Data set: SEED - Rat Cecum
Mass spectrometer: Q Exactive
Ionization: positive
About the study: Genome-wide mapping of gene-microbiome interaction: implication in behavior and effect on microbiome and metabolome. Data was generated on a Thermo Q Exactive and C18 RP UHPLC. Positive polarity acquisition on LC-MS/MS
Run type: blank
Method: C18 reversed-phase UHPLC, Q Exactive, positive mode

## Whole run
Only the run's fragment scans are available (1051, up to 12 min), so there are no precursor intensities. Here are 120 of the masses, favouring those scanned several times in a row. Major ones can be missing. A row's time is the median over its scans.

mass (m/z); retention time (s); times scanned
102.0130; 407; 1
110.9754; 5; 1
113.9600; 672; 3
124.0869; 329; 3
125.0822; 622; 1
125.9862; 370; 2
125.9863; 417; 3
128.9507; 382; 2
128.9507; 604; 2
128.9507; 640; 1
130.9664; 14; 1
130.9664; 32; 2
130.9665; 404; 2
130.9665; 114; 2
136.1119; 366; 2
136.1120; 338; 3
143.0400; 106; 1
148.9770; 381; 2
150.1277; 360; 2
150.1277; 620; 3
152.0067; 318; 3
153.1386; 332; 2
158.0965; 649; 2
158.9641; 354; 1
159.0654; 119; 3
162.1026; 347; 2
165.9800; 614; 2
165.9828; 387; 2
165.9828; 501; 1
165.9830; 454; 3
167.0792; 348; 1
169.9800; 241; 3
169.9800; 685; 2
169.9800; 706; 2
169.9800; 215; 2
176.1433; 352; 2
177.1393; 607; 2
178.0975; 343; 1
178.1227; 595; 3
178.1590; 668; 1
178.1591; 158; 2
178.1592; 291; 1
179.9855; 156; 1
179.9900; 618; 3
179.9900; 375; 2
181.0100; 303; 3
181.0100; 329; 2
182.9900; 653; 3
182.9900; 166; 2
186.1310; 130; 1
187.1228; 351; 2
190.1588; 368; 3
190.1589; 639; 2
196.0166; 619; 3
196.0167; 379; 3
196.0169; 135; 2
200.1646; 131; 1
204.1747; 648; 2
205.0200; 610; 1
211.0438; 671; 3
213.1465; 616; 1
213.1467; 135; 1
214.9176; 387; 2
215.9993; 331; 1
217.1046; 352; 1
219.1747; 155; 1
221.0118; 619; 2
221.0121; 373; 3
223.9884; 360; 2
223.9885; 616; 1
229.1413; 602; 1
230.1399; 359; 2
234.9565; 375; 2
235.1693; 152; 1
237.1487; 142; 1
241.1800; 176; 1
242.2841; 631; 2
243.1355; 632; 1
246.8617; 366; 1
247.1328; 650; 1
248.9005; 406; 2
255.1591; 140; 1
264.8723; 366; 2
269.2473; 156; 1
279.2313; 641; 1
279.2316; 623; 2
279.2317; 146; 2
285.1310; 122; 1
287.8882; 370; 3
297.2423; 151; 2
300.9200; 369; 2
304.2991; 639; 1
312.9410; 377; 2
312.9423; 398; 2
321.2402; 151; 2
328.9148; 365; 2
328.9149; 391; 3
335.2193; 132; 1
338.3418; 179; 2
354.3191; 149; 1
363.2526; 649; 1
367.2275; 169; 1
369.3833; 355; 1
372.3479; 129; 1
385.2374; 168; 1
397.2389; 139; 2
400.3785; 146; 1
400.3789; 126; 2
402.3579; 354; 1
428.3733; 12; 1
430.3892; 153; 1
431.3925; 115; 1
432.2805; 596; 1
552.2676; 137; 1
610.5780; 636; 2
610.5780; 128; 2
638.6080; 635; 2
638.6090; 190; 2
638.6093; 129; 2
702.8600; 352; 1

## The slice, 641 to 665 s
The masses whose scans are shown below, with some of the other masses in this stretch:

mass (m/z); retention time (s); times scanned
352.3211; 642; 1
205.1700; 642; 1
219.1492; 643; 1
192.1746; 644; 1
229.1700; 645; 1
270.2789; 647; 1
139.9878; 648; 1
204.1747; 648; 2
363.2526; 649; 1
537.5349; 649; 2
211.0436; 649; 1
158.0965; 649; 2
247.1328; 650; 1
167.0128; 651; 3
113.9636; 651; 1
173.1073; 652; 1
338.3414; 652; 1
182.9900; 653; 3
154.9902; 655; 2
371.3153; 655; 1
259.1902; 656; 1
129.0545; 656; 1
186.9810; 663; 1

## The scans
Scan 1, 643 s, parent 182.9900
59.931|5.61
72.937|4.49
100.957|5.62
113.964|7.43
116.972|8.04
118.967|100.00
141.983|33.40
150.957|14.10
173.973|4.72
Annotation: Reads as inorganic or metal-containing ion. (p = 0.80)

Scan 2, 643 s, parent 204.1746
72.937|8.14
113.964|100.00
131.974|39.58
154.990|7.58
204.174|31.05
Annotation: Best ion formula, uncertain: C14H22N+. This spectrum alone may not be enough to confirm it. Some main peaks are unassigned, so the spectrum may be mixed.

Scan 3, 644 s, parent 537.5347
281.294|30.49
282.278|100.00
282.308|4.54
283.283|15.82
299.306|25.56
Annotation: Tentatively N-[2-(hexadecanoylamino)ethyl]hexadecanamide, CCCCCCCCCCCCCCCC(=O)NCCNC(=O)CCCCCCCCCCCCCCC or a related isomer (C34H68N2O2, [M+H]+). (p = 0.51). Class: Fatty Acyls.
Peaks:
299.306 C18H39N2O+
282.278 C18H36NO+
281.294 C18H37N2+
Ranked candidates for C34H68N2O2 [M+H]+:
N-[2-(hexadecanoylamino)ethyl]hexadecanamide, CCCCCCCCCCCCCCCC(=O)NCCNC(=O)CCCCCCCCCCCCCCC: 39%
not listed: 61%

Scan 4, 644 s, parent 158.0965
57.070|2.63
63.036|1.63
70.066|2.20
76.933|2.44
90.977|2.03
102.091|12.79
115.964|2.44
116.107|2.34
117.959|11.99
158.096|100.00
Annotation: Reads as inorganic or metal-containing ion. This scan alone may not settle the call. (p = 0.78)

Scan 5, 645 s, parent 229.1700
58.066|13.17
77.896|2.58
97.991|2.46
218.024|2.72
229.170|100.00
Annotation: Ion C15H21N2+, likely [M+H]+ of C15H20N2; structure open. (p = 0.86).
Peaks:
229.170 precursor
58.066 C3H8N+

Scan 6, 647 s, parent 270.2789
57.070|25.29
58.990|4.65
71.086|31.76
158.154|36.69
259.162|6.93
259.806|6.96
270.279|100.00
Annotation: Ion C17H36NO+, likely [M+H]+ of C17H35NO; structure open. (p = 0.96).
Peaks:
270.279 precursor
158.154 C9H20NO+
71.086 C5H11+
57.070 C4H9+
Ranked candidates for C17H35NO [M+H]+:
N,N-bis(2-ethylhexyl)formamide, CCCCC(CC)CN(C=O)CC(CC)CCCC: 18%
N,N-dioctylformamide, CCCCCCCCN(C=O)CCCCCCCC: 6%
N-octylnonanamide, CCCCCCCCNC(=O)CCCCCCCC: 4%
not listed: 72%

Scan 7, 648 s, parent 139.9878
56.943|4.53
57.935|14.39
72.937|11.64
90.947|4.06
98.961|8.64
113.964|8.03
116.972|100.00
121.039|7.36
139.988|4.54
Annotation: Reads as inorganic or metal-containing ion. (p = 0.80)

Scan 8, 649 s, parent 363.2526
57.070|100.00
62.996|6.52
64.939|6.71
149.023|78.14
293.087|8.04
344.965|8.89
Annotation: Composition C22H35O4+; not identified further. (p = 0.98). Class: Benzene and substituted derivatives.
Peaks:
149.023 C8H5O3+
57.070 C4H9+
Ranked candidates for C22H34O4 [M+H]+:
Diisoheptyl phthalate, CC(C)CCCCOC(=O)c1ccccc1C(=O)OCCCCC(C)C: 28%
Diheptyl phthalate, CCCCCCCOC(=O)c1ccccc1C(=O)OCCCCCCC: 20%
not listed: 52%

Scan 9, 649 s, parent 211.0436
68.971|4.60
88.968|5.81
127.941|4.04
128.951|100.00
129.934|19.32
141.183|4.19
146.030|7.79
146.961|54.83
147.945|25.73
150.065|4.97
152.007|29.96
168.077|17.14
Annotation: Reads as inorganic or metal-containing ion. (p = 0.80)

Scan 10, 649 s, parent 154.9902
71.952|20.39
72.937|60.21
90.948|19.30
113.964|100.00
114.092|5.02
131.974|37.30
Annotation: Reads as inorganic or metal-containing ion. (p = 0.80)

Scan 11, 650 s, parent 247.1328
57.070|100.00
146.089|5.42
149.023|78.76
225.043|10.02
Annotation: Composition C15H19O3+; not identified further. (p = 1.00). Class: Benzene and substituted derivatives.
Peaks:
149.023 C8H5O3+ (C7H14 lost)
57.070 C4H9+

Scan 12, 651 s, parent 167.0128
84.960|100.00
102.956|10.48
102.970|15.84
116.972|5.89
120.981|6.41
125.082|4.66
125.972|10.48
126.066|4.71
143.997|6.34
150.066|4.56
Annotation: Reads as inorganic or metal-containing ion. (p = 0.80)

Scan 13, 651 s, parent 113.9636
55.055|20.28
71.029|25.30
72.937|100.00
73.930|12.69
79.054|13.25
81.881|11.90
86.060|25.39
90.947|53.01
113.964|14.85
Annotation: Reads as iron adduct ion (FeC2H4NO+). (p = 0.97)

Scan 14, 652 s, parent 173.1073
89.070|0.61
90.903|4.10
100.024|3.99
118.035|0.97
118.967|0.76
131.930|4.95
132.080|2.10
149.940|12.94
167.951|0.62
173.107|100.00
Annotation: Reads as inorganic or metal-containing ion. This scan alone may not settle the call. (p = 0.78)

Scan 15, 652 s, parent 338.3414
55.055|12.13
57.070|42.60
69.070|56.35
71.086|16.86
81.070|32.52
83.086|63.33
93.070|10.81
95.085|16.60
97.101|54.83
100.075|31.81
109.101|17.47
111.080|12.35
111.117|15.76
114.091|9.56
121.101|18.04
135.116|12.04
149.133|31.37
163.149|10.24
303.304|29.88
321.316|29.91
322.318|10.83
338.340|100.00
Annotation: FA 22:1 amide, C22H43NO, [M+H]+ (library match). The chain is known only by its carbons and double bonds. Class: fatty acid amide.
Peaks:
338.340 precursor
321.316 C22H41O+ (NH3 lost)
303.304 C22H39+ (H2O + NH3 lost)
163.149 C12H19+
149.133 C11H17+
135.116 C10H15+
121.101 C9H13+
111.117 C8H15+
111.080 C7H11O+
109.101 C8H13+
100.075 C5H10NO+
97.101 C7H13+
95.085 C7H11+
93.070 C7H9+
83.086 C6H11+
81.070 C6H9+
71.086 C5H11+
69.070 C5H9+
57.070 C4H9+
55.055 C4H7+

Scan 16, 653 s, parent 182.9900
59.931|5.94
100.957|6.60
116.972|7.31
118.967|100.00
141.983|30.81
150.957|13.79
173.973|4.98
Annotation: Reads as inorganic or metal-containing ion. (p = 0.80)

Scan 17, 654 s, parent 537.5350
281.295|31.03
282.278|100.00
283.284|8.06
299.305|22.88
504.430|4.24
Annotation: Tentatively N-[2-(hexadecanoylamino)ethyl]hexadecanamide, CCCCCCCCCCCCCCCC(=O)NCCNC(=O)CCCCCCCCCCCCCCC or a related isomer (C34H68N2O2, [M+H]+). (p = 0.50). Class: Fatty Acyls.
Peaks:
299.305 C18H39N2O+
282.278 C18H36NO+
281.295 C18H37N2+
Ranked candidates for C34H68N2O2 [M+H]+:
N-[2-(hexadecanoylamino)ethyl]hexadecanamide, CCCCCCCCCCCCCCCC(=O)NCCNC(=O)CCCCCCCCCCCCCCC: 39%
not listed: 61%

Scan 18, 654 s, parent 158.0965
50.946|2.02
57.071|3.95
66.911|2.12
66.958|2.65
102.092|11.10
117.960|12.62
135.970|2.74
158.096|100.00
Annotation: Reads as inorganic or metal-containing ion. This scan alone may not settle the call. (p = 0.78)

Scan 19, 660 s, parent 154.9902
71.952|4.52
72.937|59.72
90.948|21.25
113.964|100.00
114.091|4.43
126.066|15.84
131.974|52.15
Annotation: Reads as inorganic or metal-containing ion. (p = 0.80)

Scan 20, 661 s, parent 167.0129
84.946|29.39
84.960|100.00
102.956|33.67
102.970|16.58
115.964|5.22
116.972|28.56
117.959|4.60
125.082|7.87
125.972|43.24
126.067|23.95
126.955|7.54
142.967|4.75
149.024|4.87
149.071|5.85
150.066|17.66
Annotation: Reads as inorganic or metal-containing ion. (p = 0.80)

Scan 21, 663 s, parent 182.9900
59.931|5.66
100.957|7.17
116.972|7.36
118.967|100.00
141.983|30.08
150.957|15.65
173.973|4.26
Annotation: Reads as inorganic or metal-containing ion. (p = 0.80)

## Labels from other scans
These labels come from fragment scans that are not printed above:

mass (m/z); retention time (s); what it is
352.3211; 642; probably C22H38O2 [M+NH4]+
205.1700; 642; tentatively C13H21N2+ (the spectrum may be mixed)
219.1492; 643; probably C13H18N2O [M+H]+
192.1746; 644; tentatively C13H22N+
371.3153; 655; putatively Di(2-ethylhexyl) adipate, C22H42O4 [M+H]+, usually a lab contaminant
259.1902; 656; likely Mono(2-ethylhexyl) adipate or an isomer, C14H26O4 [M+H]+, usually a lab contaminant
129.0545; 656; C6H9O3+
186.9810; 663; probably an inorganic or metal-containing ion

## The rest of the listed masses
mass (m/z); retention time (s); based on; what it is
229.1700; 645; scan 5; probably C15H20N2 [M+H]+
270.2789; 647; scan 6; probably C17H35NO [M+H]+
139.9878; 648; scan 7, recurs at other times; probably an inorganic or metal-containing ion (perhaps background, or a peak's tail)
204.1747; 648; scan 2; tentatively C14H22N+ (the spectrum may be mixed)
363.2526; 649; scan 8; C22H35O4+
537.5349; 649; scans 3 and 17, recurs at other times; tentatively N-[2-(hexadecanoylamino)ethyl]hexadecanamide or an isomer, C34H68N2O2 [M+H]+, usually a lab contaminant (perhaps background, or a peak's tail)
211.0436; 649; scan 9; probably an inorganic or metal-containing ion
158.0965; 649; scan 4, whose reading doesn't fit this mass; not assigned
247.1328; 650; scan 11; C15H19O3+
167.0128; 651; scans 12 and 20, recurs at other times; probably an inorganic or metal-containing ion (perhaps background, or a peak's tail)
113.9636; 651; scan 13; probably an iron adduct ion
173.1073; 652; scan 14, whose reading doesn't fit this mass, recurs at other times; not assigned (perhaps background, or a peak's tail)
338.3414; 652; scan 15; putatively FA 22:1 amide, C22H43NO [M+H]+, usually a lab contaminant
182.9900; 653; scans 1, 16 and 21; probably an inorganic or metal-containing ion
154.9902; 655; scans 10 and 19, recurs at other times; probably an inorganic or metal-containing ion (perhaps background, or a peak's tail)